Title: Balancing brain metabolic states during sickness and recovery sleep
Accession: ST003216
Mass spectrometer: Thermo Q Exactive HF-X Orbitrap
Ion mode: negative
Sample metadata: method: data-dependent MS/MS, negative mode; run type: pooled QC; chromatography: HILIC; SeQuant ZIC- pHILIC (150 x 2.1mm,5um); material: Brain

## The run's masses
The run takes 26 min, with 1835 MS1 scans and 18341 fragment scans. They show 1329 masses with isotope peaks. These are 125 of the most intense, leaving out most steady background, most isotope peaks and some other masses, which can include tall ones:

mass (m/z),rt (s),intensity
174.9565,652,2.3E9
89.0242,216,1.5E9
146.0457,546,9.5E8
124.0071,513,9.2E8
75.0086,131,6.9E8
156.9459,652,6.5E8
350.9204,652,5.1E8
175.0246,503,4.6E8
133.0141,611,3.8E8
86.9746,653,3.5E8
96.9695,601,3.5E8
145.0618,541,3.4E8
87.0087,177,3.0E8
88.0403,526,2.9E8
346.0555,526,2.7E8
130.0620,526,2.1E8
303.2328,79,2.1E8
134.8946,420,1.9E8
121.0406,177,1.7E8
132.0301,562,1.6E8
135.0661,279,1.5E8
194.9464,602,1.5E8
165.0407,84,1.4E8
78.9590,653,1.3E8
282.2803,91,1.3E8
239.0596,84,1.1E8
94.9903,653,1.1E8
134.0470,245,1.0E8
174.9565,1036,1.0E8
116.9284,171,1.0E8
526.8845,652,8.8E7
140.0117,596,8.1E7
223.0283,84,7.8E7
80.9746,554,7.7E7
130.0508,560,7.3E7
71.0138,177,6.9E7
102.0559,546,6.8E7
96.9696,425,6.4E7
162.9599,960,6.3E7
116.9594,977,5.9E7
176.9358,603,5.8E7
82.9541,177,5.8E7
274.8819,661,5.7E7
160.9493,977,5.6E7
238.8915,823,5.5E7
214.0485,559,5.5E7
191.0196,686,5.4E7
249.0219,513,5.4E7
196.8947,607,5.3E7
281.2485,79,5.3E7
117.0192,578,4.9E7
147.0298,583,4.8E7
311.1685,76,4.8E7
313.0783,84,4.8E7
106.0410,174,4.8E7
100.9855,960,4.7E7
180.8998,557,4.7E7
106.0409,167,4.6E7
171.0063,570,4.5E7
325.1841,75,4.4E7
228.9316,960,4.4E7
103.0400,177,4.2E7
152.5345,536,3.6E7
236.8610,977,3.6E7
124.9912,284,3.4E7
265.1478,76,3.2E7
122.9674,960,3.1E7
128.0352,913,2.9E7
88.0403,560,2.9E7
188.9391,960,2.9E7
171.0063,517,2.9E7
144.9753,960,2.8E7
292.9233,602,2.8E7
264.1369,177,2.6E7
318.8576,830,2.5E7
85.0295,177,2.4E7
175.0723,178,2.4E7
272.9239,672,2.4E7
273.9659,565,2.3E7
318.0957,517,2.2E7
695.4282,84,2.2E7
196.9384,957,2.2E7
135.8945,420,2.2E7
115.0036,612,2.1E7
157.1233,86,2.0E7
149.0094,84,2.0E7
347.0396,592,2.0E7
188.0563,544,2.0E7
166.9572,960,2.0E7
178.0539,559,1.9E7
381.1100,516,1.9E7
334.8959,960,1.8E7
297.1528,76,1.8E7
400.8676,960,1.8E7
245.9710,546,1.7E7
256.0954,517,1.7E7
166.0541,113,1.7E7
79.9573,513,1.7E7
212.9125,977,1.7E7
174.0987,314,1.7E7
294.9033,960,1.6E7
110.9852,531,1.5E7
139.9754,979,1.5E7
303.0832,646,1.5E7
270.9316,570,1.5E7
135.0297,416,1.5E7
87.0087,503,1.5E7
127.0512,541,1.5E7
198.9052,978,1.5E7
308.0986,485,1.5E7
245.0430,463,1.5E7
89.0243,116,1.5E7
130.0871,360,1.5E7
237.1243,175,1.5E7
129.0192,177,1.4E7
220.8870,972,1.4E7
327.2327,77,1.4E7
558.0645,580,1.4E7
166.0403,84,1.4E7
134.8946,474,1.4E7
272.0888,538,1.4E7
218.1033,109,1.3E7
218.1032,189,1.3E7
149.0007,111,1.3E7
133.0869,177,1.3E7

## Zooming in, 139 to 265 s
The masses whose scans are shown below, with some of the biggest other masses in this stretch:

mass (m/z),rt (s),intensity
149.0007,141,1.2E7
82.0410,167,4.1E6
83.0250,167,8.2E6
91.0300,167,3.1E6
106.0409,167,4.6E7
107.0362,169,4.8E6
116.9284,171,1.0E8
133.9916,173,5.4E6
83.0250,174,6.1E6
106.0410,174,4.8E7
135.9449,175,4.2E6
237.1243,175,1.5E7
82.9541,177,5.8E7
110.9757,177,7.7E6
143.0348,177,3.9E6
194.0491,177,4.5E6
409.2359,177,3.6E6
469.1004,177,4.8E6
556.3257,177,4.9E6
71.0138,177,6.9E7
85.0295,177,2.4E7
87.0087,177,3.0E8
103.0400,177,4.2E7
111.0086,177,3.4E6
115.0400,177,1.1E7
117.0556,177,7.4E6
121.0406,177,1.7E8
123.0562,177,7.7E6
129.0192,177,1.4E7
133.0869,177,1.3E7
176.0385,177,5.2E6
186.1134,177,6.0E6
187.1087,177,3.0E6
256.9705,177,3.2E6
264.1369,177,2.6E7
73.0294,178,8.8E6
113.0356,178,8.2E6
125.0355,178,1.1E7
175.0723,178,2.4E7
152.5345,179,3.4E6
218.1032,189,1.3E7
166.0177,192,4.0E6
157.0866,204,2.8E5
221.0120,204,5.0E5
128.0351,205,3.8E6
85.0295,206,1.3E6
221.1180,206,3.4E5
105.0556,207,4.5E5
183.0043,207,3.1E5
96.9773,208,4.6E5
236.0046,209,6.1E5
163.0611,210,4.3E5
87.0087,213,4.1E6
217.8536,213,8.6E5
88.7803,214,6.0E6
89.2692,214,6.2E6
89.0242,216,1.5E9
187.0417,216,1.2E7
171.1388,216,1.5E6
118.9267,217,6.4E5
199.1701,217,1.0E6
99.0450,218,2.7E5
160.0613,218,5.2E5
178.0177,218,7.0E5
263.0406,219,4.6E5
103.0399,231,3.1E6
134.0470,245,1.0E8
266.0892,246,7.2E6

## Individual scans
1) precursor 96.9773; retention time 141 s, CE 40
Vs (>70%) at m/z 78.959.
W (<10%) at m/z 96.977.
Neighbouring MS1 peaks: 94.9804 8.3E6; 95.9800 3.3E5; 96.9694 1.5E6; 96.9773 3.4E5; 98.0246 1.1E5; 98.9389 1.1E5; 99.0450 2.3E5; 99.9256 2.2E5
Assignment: Reads as inorganic or metal-containing ion. A better scan would help confirm this. The spectrum may be mixed.

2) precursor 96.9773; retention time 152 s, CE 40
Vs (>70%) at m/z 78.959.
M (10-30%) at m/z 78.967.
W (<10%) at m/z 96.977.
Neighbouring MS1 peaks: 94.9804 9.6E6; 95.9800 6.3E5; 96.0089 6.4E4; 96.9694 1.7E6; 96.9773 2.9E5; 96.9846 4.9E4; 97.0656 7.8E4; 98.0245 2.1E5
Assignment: Reads as inorganic or metal-containing ion. A better scan would help confirm this. The spectrum may be mixed.

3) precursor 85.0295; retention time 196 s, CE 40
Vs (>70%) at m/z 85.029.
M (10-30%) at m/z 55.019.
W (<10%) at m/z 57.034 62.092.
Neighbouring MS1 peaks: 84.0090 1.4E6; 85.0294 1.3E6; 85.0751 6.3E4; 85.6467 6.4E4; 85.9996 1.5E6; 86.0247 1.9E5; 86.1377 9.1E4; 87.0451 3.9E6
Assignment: Ion C4H5O2-, likely [M-H]- of C4H6O2; structure open.
Ranked candidates for C4H6O2 [M-H]-: Cyclopropane carboxylic acid, O=C(O)C1CC1: 17%; 3-methyl-2H-oxet-4-ol, CC1=C(O)OC1: 7%; other: 76%
Peak formulas, by exact mass: 55.019: C3H3O- (loss of CH2O); 57.034: C3H5O- (loss of CO); 85.029: C4H5O2- precursor

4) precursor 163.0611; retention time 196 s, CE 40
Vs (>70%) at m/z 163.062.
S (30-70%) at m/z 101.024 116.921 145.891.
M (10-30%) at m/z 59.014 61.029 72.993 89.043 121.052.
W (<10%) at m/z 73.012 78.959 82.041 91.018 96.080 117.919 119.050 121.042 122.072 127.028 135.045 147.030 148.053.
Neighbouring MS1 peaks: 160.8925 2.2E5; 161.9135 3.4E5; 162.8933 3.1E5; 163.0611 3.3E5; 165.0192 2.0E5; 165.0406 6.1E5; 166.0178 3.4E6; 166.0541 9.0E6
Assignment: Composition C6H11O5-; not identified further. This ion alone may not settle the call.

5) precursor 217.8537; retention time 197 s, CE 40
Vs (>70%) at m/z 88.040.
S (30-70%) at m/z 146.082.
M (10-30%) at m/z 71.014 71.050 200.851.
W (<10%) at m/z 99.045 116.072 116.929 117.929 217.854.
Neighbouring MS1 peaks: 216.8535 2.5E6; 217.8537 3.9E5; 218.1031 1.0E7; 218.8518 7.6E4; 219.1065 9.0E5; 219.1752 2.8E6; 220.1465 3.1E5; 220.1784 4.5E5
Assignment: No confident match or formula. The spectrum may be mixed.

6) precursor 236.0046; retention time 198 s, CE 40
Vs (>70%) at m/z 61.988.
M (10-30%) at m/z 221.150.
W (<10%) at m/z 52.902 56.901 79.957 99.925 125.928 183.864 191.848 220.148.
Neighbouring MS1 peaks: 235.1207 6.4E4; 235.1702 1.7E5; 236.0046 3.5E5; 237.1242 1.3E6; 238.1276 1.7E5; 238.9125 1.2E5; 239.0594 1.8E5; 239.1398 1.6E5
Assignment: Formula candidates: C6H6NO9- 0.27.

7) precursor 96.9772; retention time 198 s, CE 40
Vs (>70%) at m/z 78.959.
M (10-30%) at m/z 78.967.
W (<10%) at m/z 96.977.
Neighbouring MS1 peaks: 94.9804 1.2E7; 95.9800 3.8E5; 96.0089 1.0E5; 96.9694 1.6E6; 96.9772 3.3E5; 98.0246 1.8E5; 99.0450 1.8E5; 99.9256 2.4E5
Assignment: Reads as inorganic or metal-containing ion. A better scan would help confirm this. The spectrum may be mixed.

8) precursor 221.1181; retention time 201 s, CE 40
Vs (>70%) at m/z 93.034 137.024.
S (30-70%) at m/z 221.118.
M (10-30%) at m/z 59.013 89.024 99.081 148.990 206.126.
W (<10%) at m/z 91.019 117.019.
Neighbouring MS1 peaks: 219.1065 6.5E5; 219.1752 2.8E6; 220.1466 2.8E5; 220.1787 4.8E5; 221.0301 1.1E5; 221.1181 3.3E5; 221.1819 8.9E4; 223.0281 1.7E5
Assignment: [M-H]- of C13H18O3; a weak lead is Hexyl salicylate, CCCCCCOC(=O)c1ccccc1O or something close to it. Likely class: Benzene and substituted derivatives.
Ranked candidates for C13H18O3 [M-H]-: Hexyl salicylate, CCCCCCOC(=O)c1ccccc1O: 39%; other: 61%
Peak formulas, by exact mass: 59.013: C2H3O2- (loss of C11H14O); 89.024: C3H5O3- (loss of C10H12); 93.034: C6H5O- (loss of C7H12O2); 99.081: C6H11O- (loss of C7H6O2); 137.024: C7H5O3- (loss of C6H12); 221.118: C13H17O3- precursor

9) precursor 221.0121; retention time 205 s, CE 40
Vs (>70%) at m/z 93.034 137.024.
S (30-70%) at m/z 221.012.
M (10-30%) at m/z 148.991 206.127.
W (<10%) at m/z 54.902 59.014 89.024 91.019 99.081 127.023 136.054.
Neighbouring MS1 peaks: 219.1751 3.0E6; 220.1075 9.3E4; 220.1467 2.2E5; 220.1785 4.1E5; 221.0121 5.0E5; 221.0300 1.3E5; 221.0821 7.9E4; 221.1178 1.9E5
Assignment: Formula candidates: C7H9O6S- 0.82. If right, neutral C7H10O6S, [M-H]-. Assuming C7H9O6S-: fragment formulas: 148.991 C4H5O4S-, 137.024 C7H5O3-, 93.034 C6H5O-, 89.024 C3H5O3-, 59.014 C2H3O2-.

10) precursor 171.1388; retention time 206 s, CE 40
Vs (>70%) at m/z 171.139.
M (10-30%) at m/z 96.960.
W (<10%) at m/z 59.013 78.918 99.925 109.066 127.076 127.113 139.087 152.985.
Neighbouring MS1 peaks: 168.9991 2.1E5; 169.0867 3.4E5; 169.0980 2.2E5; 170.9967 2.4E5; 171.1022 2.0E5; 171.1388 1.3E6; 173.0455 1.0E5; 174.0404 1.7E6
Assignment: Ion C10H19O2-, likely [M-H]- of C10H20O2; structure open.

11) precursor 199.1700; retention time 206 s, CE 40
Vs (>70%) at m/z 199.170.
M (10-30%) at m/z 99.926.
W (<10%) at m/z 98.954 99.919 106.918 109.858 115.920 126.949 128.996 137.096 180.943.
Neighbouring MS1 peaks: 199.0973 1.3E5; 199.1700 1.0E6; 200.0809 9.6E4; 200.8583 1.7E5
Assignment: Composition C12H23O2-; not identified further.

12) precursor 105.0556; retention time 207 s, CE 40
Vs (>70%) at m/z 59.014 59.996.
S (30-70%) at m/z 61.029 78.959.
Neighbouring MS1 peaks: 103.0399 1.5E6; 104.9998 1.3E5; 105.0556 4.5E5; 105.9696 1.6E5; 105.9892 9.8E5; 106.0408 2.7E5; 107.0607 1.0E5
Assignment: [M-H]- of C4H10O3; a weak lead is Diethylene glycol, OCCOCCO or something close to it. Likely class: Organooxygen compounds.
Ranked candidates for C4H10O3 [M-H]-: Diethylene glycol, OCCOCCO: 50%; other: 50%
Peak formulas, by exact mass: 59.014: C2H3O2- (loss of C2H6O); 61.029: C2H5O2- (loss of C2H4O)

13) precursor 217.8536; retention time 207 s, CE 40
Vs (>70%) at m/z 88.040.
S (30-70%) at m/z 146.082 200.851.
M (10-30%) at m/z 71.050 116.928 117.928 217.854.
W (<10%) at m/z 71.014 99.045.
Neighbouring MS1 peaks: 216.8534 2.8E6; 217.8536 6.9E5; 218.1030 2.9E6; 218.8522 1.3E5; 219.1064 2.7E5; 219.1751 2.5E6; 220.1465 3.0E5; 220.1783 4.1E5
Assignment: Unassigned. The spectrum may be mixed.

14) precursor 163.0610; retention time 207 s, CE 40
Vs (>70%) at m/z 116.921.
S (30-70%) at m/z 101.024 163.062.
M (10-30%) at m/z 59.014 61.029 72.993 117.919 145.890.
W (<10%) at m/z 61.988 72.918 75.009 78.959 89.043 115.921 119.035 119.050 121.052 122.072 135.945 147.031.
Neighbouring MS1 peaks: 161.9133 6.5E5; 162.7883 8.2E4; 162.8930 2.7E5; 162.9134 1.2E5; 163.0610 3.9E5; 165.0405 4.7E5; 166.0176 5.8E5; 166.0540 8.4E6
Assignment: Composition C6H11O5-; not identified further. This ion alone may not settle the call. The spectrum may be mixed.

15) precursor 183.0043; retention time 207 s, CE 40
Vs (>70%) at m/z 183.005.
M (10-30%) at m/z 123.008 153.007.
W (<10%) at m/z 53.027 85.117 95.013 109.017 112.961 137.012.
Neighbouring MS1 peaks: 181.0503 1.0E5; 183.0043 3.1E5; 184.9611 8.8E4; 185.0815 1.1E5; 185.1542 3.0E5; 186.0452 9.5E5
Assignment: [M-H]- of 2,4-Dinitrophenol (C6H4N2O5); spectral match. O=[N+]([O-])c1ccc(O)c([N+](=O)[O-])c1. Class: Benzenoids > Phenols.
Peak formulas, by exact mass: 95.013: C5H3O2- (loss of CN2O3); 109.017: C5H3NO2-•; 183.005: C6H3N2O5- precursor

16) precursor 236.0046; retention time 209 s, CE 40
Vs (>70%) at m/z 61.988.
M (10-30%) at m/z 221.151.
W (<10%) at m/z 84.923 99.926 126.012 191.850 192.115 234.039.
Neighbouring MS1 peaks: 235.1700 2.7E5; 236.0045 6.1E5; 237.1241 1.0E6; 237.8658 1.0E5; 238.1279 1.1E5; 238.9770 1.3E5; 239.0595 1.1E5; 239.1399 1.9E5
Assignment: Best ion formula, uncertain: C6H6NO9-.

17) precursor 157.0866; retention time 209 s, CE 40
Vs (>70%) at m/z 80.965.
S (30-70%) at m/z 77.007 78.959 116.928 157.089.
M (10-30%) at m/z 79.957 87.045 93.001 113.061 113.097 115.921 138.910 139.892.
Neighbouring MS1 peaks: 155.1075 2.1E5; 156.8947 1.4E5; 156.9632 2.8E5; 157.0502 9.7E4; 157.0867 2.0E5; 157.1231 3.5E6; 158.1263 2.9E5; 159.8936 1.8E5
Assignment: Composition C8H13O3-; not identified further. A better scan would help confirm this. The spectrum may be mixed.

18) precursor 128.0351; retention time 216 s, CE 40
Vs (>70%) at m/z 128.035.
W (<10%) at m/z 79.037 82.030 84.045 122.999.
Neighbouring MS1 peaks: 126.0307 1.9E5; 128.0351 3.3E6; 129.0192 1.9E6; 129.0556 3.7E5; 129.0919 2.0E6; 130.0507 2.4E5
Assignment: Composition C5H6NO3-; not identified further.
Peak formulas, by exact mass: 82.030: C4H4NO- (loss of CH2O2); 84.045: C4H6NO- (loss of CO2); 128.035: C5H6NO3- precursor

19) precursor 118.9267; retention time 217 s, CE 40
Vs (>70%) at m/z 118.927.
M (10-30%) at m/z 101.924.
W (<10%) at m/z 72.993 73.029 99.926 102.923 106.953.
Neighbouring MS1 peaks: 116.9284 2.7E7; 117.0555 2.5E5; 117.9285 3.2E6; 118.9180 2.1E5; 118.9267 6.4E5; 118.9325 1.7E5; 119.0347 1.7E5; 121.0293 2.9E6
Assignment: Reads as inorganic or metal-containing ion.

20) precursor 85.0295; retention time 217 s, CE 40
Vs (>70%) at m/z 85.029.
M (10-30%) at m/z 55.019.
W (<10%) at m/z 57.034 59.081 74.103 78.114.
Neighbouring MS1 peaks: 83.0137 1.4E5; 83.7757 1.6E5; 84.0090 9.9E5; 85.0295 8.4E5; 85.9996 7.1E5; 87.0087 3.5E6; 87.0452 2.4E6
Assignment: Ion C4H5O2-, likely [M-H]- of C4H6O2; structure open.
Ranked candidates for C4H6O2 [M-H]-: Cyclopropane carboxylic acid, O=C(O)C1CC1: 18%; 3-methyl-2H-oxet-4-ol, CC1=C(O)OC1: 9%; Penitricin, O=C1CC1CO: 5%; other: 68%
Peak formulas, by exact mass: 55.019: C3H3O- (loss of CH2O); 57.034: C3H5O- (loss of CO); 85.029: C4H5O2- precursor

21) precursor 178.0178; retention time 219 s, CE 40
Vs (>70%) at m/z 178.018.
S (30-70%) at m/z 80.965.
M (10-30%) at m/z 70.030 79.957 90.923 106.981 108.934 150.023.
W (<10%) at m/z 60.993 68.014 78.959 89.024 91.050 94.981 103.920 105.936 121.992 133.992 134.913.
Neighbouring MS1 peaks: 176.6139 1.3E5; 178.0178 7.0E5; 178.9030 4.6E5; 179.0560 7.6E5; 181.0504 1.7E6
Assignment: Ion C5H8NO4S-, likely [M-H]- of C5H9NO4S; structure open. Likely class: Organic sulfonic acids and derivatives.
Ranked candidates for C5H9NO4S [M-H]-: O=CC=CNCCS(=O)(=O)O (in silico): 16%; 2-(prop-2-enoylamino)ethanesulfonic acid, C=CC(=O)NCCS(=O)(=O)O: 6%; C=CN(C=O)CCS(=O)(=O)O (in silico): 4%; other: 74%
Peak formulas, by exact mass: 60.993: CHO3- (loss of C4H7NOS); 68.014: C3H2NO- (loss of C2H6O3S); 70.030: C3H4NO- (loss of C2H4O3S); 80.965: HO3S- (loss of C5H7NO); 89.024: C3H5O3- (loss of C2H3NOS); 94.981: CH3O3S- (loss of C4H5NO); 106.981: C2H3O3S- (loss of C3H5NO); 121.992: C2H4NO3S- (loss of C3H4O); 133.992: C3H4NO3S- (loss of C2H4O); 150.023: C4H8NO3S- (loss of CO); 178.018: C5H8NO4S- precursor

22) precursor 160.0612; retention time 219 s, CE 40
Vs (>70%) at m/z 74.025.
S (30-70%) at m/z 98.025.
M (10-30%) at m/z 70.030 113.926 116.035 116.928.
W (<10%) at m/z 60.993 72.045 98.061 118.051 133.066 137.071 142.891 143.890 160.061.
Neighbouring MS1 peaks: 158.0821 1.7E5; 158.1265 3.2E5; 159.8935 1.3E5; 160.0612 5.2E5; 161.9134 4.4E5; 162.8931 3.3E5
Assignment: [M-H]- of C6H11NO4; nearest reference CC(O)=NC(C(=O)O)C(C)O, or a close isomer.
Peak formulas, by exact mass: 70.030: C3H4NO- (loss of C3H6O3); 72.045: C3H6NO- (loss of C3H4O3); 74.025: C2H4NO2- (loss of C4H6O2); 98.025: C4H4NO2- (loss of C2H6O2); 116.035: C4H6NO3- (loss of C2H4O); 118.051: C4H8NO3- (loss of C2H2O); 160.061: C6H10NO4- precursor

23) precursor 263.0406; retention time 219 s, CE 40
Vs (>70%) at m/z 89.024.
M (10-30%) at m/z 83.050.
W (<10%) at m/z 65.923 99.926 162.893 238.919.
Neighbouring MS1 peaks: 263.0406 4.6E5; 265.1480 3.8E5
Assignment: Best ion formula, uncertain: C9H11O9-.
Peak formulas, by exact mass: 83.050: C5H7O- (loss of C4H4O8); 89.024: C3H5O3- (loss of C6H6O6)

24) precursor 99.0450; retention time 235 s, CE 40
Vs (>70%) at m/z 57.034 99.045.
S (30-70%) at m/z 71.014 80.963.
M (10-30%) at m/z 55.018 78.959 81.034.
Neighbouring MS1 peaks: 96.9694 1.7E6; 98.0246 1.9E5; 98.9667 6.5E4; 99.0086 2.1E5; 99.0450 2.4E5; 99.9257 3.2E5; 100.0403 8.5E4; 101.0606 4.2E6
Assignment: Ion C5H7O2-, likely [M-H]- of C5H8O2; structure open.
Ranked candidates for C5H8O2 [M-H]-: penta-1,4-diene-2,4-diol, C=C(O)CC(=C)O: 13%; Cyclobutanecarboxylic acid, O=C(O)C1CCC1: 13%; Allyl acetate, C=CCOC(C)=O: 3%; other: 71%
Peak formulas, by exact mass: 55.018: C3H3O- (loss of C2H4O); 57.034: C3H5O- (loss of C2H2O); 71.014: C3H3O2- (loss of C2H4); 81.034: C5H5O- (loss of H2O); 99.045: C5H7O2- precursor

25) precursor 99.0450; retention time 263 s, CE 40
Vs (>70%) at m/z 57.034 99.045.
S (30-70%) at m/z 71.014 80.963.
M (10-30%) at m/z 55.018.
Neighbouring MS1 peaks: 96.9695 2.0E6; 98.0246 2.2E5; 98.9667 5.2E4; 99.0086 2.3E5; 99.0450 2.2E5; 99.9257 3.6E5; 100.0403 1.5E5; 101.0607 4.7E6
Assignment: Ion C5H7O2-, likely [M-H]- of C5H8O2; structure open.
Ranked candidates for C5H8O2 [M-H]-: penta-1,4-diene-2,4-diol, C=C(O)CC(=C)O: 26%; Cyclobutanecarboxylic acid, O=C(O)C1CCC1: 14%; Allyl acetate, C=CCOC(C)=O: 3%; other: 57%
Peak formulas, by exact mass: 55.018: C3H3O- (loss of C2H4O); 57.034: C3H5O- (loss of C2H2O); 71.014: C3H3O2- (loss of C2H4); 99.045: C5H7O2- precursor

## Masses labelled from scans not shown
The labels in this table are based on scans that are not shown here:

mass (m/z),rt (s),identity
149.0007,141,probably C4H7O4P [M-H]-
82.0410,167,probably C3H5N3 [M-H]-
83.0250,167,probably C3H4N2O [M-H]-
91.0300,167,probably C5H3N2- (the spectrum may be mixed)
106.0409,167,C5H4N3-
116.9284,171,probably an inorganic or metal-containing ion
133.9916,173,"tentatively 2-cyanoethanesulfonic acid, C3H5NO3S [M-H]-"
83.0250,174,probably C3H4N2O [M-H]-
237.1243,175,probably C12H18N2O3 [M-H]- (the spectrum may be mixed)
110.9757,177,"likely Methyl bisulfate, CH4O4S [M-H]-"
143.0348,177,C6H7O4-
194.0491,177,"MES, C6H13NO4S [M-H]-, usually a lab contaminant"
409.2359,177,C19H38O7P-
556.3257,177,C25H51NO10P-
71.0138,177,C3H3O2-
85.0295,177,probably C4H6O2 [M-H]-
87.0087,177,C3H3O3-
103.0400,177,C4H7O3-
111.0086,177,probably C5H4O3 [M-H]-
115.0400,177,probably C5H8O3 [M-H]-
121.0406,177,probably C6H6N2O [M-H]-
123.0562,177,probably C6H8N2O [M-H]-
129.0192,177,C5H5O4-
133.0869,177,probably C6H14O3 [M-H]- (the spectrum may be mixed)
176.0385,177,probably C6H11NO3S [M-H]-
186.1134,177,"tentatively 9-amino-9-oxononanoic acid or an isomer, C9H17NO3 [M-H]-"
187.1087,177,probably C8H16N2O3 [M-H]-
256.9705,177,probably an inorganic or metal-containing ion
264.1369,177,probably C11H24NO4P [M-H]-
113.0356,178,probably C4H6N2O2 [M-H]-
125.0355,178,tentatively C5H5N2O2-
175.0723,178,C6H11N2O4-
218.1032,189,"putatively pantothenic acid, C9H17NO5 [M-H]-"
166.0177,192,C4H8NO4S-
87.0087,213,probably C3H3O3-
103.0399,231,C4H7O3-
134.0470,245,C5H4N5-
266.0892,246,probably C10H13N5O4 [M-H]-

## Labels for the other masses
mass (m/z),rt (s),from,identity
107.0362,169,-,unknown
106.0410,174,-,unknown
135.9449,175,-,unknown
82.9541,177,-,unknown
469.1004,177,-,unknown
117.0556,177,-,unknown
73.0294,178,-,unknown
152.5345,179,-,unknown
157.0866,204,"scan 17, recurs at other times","probably C8H13O3- (the spectrum may be mixed) (perhaps background, or a peak's tail)"
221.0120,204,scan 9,unknown
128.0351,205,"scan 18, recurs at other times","C5H6NO3- (perhaps background, or a peak's tail)"
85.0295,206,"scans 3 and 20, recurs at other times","probably C4H6O2 [M-H]- (perhaps background, or a peak's tail)"
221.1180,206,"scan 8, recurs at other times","tentatively Hexyl salicylate or an isomer, C13H18O3 [M-H]- (perhaps background, or a peak's tail)"
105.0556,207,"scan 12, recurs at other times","tentatively Diethylene glycol or an isomer, C4H10O3 [M-H]-, usually a lab contaminant (perhaps background, or a peak's tail)"
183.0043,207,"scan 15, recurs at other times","putatively 2,4-Dinitrophenol, C6H4N2O5 [M-H]- (perhaps background, or a peak's tail)"
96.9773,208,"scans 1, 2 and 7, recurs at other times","probably an inorganic or metal-containing ion (perhaps background, or a peak's tail)"
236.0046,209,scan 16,tentatively C6H6NO9-
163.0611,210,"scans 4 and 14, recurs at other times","probably C6H11O5- (perhaps background, or a peak's tail)"
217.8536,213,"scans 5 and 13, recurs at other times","unknown (perhaps background, or a peak's tail)"
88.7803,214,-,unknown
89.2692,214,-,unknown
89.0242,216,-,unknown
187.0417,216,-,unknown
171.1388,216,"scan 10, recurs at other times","probably C10H20O2 [M-H]- (perhaps background, or a peak's tail)"
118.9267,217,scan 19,probably an inorganic or metal-containing ion
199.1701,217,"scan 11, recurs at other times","probably C12H23O2- (perhaps background, or a peak's tail)"
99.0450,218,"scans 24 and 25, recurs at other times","probably C5H8O2 [M-H]- (perhaps background, or a peak's tail)"
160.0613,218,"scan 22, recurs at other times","tentatively CC(O)=NC(C(=O)O)C(C)O or an isomer, C6H11NO4 [M-H]- (perhaps background, or a peak's tail)"
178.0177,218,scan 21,probably C5H9NO4S [M-H]-
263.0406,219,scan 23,tentatively C9H11O9-